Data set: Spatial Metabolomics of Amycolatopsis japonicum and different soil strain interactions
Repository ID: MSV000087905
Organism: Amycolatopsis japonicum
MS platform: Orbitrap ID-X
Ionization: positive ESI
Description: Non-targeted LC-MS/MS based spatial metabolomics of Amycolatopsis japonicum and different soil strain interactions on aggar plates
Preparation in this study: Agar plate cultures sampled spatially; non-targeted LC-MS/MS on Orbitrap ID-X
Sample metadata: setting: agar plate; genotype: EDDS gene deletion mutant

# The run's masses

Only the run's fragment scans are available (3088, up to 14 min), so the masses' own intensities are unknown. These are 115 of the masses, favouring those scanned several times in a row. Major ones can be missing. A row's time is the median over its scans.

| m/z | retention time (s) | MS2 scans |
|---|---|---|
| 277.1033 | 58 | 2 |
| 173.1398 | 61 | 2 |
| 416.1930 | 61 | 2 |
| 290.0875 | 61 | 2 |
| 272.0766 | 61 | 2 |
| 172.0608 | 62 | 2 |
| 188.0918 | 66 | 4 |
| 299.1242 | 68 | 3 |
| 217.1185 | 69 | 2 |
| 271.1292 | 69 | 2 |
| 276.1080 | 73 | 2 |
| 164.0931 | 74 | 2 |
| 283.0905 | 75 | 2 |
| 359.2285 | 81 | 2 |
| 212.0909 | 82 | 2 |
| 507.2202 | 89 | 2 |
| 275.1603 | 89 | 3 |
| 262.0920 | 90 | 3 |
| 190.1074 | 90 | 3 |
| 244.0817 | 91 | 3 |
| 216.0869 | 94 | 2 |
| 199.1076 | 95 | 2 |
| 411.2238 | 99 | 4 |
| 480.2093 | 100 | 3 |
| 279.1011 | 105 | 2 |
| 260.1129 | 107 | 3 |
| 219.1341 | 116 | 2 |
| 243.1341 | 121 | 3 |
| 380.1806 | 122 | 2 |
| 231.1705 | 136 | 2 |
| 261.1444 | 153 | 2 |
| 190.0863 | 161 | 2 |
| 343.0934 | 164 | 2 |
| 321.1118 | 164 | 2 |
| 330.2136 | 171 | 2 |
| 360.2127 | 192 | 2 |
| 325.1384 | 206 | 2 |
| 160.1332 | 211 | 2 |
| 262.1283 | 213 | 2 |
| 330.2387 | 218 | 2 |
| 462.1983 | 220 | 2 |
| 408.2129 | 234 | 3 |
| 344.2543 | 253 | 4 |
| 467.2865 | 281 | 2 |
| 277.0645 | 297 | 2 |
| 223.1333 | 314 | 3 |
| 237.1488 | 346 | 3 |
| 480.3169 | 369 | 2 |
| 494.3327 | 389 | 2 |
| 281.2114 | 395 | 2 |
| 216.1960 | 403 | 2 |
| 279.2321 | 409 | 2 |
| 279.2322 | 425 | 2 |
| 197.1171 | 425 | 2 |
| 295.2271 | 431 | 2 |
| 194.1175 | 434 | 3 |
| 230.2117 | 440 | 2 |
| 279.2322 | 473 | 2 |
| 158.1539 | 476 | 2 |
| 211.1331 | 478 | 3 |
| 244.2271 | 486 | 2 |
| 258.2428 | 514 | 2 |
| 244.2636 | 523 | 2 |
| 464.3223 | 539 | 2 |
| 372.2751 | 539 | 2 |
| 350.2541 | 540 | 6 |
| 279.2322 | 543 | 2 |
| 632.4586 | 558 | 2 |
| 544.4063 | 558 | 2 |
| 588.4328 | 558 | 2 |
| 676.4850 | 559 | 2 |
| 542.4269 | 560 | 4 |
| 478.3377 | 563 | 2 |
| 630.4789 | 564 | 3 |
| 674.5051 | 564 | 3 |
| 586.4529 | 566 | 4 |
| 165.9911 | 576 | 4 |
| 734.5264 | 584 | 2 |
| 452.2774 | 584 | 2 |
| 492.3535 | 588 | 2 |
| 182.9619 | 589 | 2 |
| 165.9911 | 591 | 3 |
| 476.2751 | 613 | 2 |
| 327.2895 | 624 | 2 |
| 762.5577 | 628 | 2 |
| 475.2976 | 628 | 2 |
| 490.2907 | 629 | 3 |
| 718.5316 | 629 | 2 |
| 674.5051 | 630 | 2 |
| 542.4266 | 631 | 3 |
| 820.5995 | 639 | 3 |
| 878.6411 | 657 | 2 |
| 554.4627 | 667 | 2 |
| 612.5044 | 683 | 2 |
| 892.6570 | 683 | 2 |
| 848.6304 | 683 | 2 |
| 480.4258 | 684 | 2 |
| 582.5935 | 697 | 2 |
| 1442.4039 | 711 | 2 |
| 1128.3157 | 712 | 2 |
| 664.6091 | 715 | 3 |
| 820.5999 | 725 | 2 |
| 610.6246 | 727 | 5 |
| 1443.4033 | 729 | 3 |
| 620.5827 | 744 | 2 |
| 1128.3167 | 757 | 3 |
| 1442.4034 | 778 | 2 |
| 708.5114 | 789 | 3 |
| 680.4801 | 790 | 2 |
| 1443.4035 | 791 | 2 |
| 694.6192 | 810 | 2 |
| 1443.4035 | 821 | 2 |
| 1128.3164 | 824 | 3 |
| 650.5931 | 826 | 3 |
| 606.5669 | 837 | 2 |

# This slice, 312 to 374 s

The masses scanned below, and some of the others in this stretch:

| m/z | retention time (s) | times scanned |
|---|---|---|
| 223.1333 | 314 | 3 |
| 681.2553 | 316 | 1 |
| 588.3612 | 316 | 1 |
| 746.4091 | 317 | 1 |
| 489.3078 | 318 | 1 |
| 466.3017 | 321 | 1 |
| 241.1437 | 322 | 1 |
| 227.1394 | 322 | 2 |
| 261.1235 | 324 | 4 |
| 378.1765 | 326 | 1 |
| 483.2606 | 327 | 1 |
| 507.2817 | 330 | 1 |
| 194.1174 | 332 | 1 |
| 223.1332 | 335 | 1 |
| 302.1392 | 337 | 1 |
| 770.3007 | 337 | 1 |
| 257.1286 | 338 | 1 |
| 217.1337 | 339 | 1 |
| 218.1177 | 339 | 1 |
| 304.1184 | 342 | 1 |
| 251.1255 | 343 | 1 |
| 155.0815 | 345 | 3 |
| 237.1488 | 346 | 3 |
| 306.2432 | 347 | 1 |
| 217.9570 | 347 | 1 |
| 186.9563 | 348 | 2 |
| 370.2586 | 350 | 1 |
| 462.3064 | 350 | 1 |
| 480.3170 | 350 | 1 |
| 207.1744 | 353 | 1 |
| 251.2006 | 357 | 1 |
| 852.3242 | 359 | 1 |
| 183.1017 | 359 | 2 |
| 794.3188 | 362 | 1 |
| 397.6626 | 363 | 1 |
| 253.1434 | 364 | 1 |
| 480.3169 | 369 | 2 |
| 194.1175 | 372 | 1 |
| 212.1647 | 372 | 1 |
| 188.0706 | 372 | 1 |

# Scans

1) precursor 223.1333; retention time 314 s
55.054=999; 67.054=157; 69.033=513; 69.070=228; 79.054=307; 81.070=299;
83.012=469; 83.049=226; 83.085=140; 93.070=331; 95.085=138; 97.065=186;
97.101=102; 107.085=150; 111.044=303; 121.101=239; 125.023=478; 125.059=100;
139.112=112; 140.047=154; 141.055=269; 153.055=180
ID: Ion formula C13H19O3+; adduct and structure open.
Peak formulas, by exact mass: 55.054 C4H7+; 67.054 C5H7+; 69.033 C4H5O+; 69.070 C5H9+; 79.054 C6H7+; 81.070 C6H9+; 83.012 C4H3O2+; 83.049 C5H7O+; 83.085 C6H11+; 93.070 C7H9+; 95.085 C7H11+; 97.065 C6H9O+; 97.101 C7H13+; 107.085 C8H11+; 111.044 C6H7O2+; 121.101 C9H13+; 125.023 C6H5O3+ loss of C7H14; 125.059 C7H9O2+ loss of C6H10O; 139.112 C9H15O+ loss of C4H4O2; 140.047 C7H8O3+•; 141.055 C7H9O3+ loss of C6H10; 153.055 C8H9O3+ loss of C5H10

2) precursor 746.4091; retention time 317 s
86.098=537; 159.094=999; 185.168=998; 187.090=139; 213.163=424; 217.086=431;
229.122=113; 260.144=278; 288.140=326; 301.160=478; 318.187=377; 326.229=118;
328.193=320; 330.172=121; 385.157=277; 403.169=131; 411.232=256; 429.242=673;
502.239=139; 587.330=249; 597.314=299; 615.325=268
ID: Ion formula probably C36H56N7O10+.
Peak formulas, by exact mass: 213.163 C16H21+; 217.086 C13H13O3+; 229.122 C15H17O2+; 260.144 C19H18N+; 301.160 C10H25N2O8+; 318.187 C11H24N7O4+; 328.193 C9H26N7O6+; 403.169 C29H23O2+

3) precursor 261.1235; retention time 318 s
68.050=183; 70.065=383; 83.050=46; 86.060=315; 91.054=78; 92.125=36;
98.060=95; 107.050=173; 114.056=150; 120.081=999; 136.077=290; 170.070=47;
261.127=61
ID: C14H17N2O3+; most likely C14H16N2O3 as [M+H]+. No structure assigned. Class: Carboxylic acids and derivatives.
Peak formulas, by exact mass: 68.050 C4H6N+; 70.065 C4H8N+; 83.050 C5H7O+; 86.060 C4H8NO+; 91.054 C7H7+; 98.060 C5H8NO+; 107.050 C7H7O+; 114.056 C5H8NO2+; 120.081 C8H10N+

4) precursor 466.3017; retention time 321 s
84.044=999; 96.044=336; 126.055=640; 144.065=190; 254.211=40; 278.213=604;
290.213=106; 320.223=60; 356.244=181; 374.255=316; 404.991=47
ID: Ion formula probably C22H44NO9+.
Peak formulas, by exact mass: 84.044 C4H6NO+; 96.044 C5H6NO+; 126.055 C6H8NO2+; 144.065 C6H10NO3+; 254.211 C15H28NO2+; 356.244 C19H34NO5+

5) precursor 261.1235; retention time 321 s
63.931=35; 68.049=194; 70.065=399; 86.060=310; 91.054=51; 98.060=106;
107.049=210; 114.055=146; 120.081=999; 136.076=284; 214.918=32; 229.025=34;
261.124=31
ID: Ion formula C14H17N2O3+; adduct and structure open.
Peak formulas, by exact mass: 68.049 C4H6N+; 70.065 C4H8N+; 86.060 C4H8NO+; 91.054 C7H7+; 98.060 C5H8NO+; 107.049 C7H7O+; 114.055 C5H8NO2+; 120.081 C8H10N+; 136.076 C8H10NO+; 261.124 C14H17N2O3+ (precursor)

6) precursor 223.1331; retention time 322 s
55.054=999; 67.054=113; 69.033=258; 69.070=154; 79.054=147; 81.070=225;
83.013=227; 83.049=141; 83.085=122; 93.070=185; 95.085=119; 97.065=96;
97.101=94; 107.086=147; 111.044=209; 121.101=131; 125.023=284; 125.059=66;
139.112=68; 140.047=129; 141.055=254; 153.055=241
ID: Ion formula C13H19O3+; adduct and structure open.
Peak formulas, by exact mass: 55.054 C4H7+; 67.054 C5H7+; 69.033 C4H5O+; 69.070 C5H9+; 79.054 C6H7+; 81.070 C6H9+; 83.013 C4H3O2+; 83.049 C5H7O+; 83.085 C6H11+; 93.070 C7H9+; 95.085 C7H11+; 97.065 C6H9O+; 97.101 C7H13+; 107.086 C8H11+; 111.044 C6H7O2+; 121.101 C9H13+; 125.023 C6H5O3+ loss of C7H14; 125.059 C7H9O2+ loss of C6H10O; 139.112 C9H15O+ loss of C4H4O2; 140.047 C7H8O3+•; 141.055 C7H9O3+ loss of C6H10; 153.055 C8H9O3+ loss of C5H10

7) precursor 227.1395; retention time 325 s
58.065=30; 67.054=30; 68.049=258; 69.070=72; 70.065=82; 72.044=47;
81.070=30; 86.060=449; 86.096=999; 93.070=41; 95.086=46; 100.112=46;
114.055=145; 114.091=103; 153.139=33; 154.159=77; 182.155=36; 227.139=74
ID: Level 3: C11H18N2O3 | [M+H]+ | cyclo(L-Leu-L-4-Hyp) or isomer | CC(C)CC1NC(=O)C2CC(O)CN2C1=O.
Peak formulas, by exact mass: 68.049 C4H6N+; 86.060 C4H8NO+; 86.096 C5H12N+; 114.055 C5H8NO2+; 114.091 C6H12NO+; 153.139 C9H17N2+ loss of C2H2O3; 227.139 C11H19N2O3+ (precursor)

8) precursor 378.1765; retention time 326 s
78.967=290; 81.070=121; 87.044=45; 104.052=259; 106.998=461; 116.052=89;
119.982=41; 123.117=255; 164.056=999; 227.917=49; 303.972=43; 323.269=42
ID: Tentative formulas, best first: C17H32NO4S2+ 0.76. If right, neutral C17H31NO4S2, [M+H]+. Assuming C17H32NO4S2+: assigned ions: 164.056 C6H14NS2+, 123.117 C9H15+, 116.052 C5H10NS+, 106.998 C3H7S2+, 104.052 C4H10NS+, 87.044 C4H7O2+, 81.070 C6H9+, 78.967 CH3S2+. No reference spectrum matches.

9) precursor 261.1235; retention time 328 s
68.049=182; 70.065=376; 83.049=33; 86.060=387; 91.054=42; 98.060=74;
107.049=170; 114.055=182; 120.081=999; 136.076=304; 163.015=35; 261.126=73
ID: C14H17N2O3+; most likely C14H16N2O3 as [M+H]+. No structure assigned.
Peak formulas, by exact mass: 68.049 C4H6N+; 70.065 C4H8N+; 86.060 C4H8NO+; 91.054 C7H7+; 98.060 C5H8NO+; 107.049 C7H7O+; 114.055 C5H8NO2+; 120.081 C8H10N+; 136.076 C8H10NO+; 261.126 C14H17N2O3+ (precursor)

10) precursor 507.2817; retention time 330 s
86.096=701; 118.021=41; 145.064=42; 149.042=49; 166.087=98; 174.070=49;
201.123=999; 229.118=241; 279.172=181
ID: Tentatively CC(C)CC(NC(=O)C(NC(=O)C(N)CCC(=O)O)C(C)C)C(=O)NC(Cc1ccccc1)C(=O)O or a related isomer (C25H38N4O7, [M+H]+).
Peak formulas, by exact mass: 86.096 C5H12N+; 145.064 C10H9O+; 166.087 C9H12NO2+; 201.123 C9H17N2O3+; 229.118 C10H17N2O4+; 279.172 C18H21N3+•

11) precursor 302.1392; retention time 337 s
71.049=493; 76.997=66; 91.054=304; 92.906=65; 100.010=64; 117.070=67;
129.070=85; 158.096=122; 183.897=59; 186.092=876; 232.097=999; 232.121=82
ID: C17H20NO4+; most likely C17H19NO4 as [M+H]+. No structure assigned.
Peak formulas, by exact mass: 71.049 C4H7O+; 91.054 C7H7+; 117.070 C9H9+; 129.070 C10H9+; 158.096 C11H12N+; 186.092 C12H12NO+

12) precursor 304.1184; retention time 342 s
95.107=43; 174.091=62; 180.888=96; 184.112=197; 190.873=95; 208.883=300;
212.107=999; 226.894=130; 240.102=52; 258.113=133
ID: C16H18NO5+; most likely C16H17NO5 as [M+H]+. No structure assigned.
Peak formulas, by exact mass: 174.091 C11H12NO+; 184.112 C13H14N+; 212.107 C14H14NO+ loss of C2H4O4; 240.102 C15H14NO2+ loss of CH2O2 + H2O

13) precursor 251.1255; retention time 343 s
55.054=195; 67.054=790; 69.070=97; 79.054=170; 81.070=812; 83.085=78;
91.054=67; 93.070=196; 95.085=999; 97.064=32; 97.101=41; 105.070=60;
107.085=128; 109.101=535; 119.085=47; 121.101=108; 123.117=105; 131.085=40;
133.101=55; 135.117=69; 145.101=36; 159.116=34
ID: C12H20NaO4+; most likely C12H20O4 as [M+Na]+. No structure assigned.
Peak formulas, by exact mass: 55.054 C4H7+; 67.054 C5H7+; 69.070 C5H9+; 79.054 C6H7+; 81.070 C6H9+; 83.085 C6H11+; 91.054 C7H7+; 93.070 C7H9+; 95.085 C7H11+; 97.101 C7H13+; 105.070 C8H9+; 107.085 C8H11+; 109.101 C8H13+; 119.085 C9H11+; 121.101 C9H13+; 123.117 C9H15+; 131.085 C10H11+; 133.101 C10H13+; 135.117 C10H15+

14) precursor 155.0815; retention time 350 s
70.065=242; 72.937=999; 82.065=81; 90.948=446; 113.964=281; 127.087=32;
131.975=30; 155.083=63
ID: Ion formula probably C7H11N2O2+. Much of the strong signal is not assigned to this ion.

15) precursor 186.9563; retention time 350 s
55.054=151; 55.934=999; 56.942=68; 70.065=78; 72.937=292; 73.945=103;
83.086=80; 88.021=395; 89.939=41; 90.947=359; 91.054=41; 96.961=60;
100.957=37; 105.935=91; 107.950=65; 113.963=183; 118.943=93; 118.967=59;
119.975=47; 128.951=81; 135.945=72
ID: Likely inorganic or metal-containing ion.

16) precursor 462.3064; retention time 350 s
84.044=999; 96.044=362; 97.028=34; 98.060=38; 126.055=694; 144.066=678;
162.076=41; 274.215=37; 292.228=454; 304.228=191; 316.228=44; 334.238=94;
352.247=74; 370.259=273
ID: C23H44NO8+; most likely C23H43NO8 as [M+H]+. No structure assigned.
Peak formulas, by exact mass: 84.044 C4H6NO+; 96.044 C5H6NO+; 126.055 C6H8NO2+; 144.066 C6H10NO3+; 162.076 C6H12NO4+; 316.228 C20H30NO2+; 334.238 C20H32NO3+; 352.247 C20H34NO4+; 370.259 C20H36NO5+ loss of C3H8O3

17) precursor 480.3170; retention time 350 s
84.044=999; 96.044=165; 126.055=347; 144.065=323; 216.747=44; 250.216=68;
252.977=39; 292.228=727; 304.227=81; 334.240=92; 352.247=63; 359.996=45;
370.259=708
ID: Ion formula probably C23H46NO9+. Another ion of the same compound would help confirm this.
Peak formulas, by exact mass: 84.044 C4H6NO+; 96.044 C5H6NO+; 126.055 C6H8NO2+; 144.065 C6H10NO3+; 250.216 C16H28NO+; 352.247 C20H34NO4+; 370.259 C20H36NO5+

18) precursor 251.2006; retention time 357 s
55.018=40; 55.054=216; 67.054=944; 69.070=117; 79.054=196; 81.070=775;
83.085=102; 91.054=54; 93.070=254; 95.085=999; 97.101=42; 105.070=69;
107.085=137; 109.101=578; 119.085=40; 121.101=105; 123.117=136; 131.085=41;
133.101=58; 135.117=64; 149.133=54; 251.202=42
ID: Ion formula C16H27O2+; adduct and structure open.
Peak formulas, by exact mass: 55.054 C4H7+; 67.054 C5H7+; 69.070 C5H9+; 79.054 C6H7+; 81.070 C6H9+; 83.085 C6H11+; 91.054 C7H7+; 93.070 C7H9+; 95.085 C7H11+; 97.101 C7H13+; 105.070 C8H9+; 107.085 C8H11+; 109.101 C8H13+; 121.101 C9H13+; 123.117 C9H15+; 131.085 C10H11+; 133.101 C10H13+; 135.117 C10H15+; 149.133 C11H17+; 251.202 C16H27O2+ (precursor)

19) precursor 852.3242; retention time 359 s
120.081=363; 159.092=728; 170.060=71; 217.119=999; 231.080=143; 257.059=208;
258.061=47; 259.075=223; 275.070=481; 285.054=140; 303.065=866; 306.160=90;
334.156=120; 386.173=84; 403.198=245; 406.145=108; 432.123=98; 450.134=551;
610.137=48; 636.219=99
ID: By mass alone: 159.092 C10H11N2+, 120.081 C8H10N+. Possible markers: 159.092 (tryptophan immonium), 120.081 (phenylalanine immonium). No confident formula. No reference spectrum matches.

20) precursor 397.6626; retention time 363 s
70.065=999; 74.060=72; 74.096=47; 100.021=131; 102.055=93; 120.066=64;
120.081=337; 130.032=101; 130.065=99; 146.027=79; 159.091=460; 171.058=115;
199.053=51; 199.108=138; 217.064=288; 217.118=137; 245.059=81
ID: By mass alone: 159.091 C10H11N2+, 130.065 C9H8N+, 120.081 C8H10N+, 120.066 C4H10NO3+, 102.055 C4H8NO2+, 74.060 C3H8NO+, 70.065 C4H8N+. Possible markers: 159.091 (tryptophan immonium), 120.081 (phenylalanine immonium), 70.065 (proline immonium). No confident formula. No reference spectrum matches.

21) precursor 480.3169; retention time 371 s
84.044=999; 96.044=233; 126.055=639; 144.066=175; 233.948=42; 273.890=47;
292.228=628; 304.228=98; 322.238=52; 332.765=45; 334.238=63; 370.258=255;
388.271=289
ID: By mass alone: 144.066 C6H10NO3+, 126.055 C6H8NO2+, 96.044 C5H6NO+, 84.044 C4H6NO+. Possible markers: 84.044 (glutamate or glutamine fragment). No confident formula. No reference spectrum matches.

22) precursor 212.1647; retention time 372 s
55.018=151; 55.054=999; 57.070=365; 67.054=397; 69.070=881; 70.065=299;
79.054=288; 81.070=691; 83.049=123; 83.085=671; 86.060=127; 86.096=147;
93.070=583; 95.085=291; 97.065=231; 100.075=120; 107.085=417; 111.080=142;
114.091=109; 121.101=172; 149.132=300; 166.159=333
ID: Ion formula C12H22NO2+; adduct and structure open.
Peak formulas, by exact mass: 55.018 C3H3O+; 55.054 C4H7+; 57.070 C4H9+; 67.054 C5H7+; 69.070 C5H9+; 70.065 C4H8N+; 79.054 C6H7+; 81.070 C6H9+; 83.049 C5H7O+; 83.085 C6H11+; 86.060 C4H8NO+; 86.096 C5H12N+; 93.070 C7H9+; 95.085 C7H11+; 97.065 C6H9O+; 100.075 C5H10NO+; 107.085 C8H11+; 111.080 C7H11O+; 114.091 C6H12NO+ loss of C6H10O; 121.101 C9H13+ loss of C3H9NO2; 149.132 C11H17+ loss of CH5NO2; 166.159 C11H20N+ loss of CH2O2
Chance of each structure: 12-amino-12-oxododecanoic acid, NC(=O)CCCCCCCCCCC(=O)O as [M+H-H2O]+ (in silico) 6%; azacyclotridecane-2,13-dione, O=C1CCCCCCCCCCC(=O)N1 as [M+H]+ 6%; something else 88%

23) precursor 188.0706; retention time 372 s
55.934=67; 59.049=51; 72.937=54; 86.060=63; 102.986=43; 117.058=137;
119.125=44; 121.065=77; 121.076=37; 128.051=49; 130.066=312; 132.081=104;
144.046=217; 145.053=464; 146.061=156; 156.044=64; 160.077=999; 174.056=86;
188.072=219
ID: Ion formula C11H10NO2+; adduct and structure open. This scan alone may not settle the call.

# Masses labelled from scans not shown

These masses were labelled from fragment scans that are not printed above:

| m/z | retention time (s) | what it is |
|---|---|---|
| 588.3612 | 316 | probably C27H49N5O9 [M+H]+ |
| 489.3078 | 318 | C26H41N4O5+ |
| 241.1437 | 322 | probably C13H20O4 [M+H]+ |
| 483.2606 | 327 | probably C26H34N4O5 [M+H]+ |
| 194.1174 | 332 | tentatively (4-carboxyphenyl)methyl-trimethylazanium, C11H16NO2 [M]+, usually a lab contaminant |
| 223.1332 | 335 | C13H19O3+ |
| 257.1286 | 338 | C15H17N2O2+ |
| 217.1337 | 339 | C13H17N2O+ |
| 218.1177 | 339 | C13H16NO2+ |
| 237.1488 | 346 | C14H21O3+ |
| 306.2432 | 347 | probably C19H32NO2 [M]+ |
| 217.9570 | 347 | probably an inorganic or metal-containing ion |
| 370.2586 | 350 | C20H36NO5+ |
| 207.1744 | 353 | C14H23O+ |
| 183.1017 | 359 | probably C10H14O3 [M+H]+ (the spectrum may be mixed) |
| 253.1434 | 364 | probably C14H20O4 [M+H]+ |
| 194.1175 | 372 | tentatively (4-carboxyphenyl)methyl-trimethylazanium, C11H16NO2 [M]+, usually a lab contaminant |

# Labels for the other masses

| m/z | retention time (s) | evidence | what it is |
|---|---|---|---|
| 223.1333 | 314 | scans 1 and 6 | C13H19O3+ |
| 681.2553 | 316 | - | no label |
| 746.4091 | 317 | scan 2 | tentatively C36H56N7O10+ |
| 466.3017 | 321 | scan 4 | tentatively C22H44NO9+ |
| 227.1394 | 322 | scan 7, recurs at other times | tentatively cyclo(L-Leu-L-4-Hyp) or an isomer, C11H18N2O3 [M+H]+ (perhaps background, or a peak's tail) |
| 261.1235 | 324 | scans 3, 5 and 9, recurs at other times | probably C14H16N2O3 [M+H]+ (perhaps background, or a peak's tail) |
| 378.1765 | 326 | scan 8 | no label |
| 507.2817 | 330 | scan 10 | tentatively CC(C)CC(NC(=O)C(NC(=O)C(N)CCC(=O)O)C(C)C)C(=O)NC(Cc1ccccc1)C(=O)O or an isomer, C25H38N4O7 [M+H]+ |
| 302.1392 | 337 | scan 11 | probably C17H19NO4 [M+H]+ |
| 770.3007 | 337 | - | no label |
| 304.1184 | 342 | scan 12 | probably C16H17NO5 [M+H]+ |
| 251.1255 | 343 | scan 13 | probably C12H20O4 [M+Na]+ |
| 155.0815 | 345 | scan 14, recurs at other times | tentatively C7H11N2O2+ (the spectrum may be mixed) (perhaps background, or a peak's tail) |
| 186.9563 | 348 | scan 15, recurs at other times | probably an inorganic or metal-containing ion (perhaps background, or a peak's tail) |
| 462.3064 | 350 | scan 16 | probably C23H43NO8 [M+H]+ |
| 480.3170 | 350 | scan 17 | tentatively C23H46NO9+ |
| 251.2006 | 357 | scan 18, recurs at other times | C16H27O2+ (perhaps background, or a peak's tail) |
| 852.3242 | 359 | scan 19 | no label |
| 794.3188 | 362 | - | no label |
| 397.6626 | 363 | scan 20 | no label |
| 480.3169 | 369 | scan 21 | no label |
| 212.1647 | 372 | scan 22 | C12H22NO2+ |
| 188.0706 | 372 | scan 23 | probably C11H10NO2+ |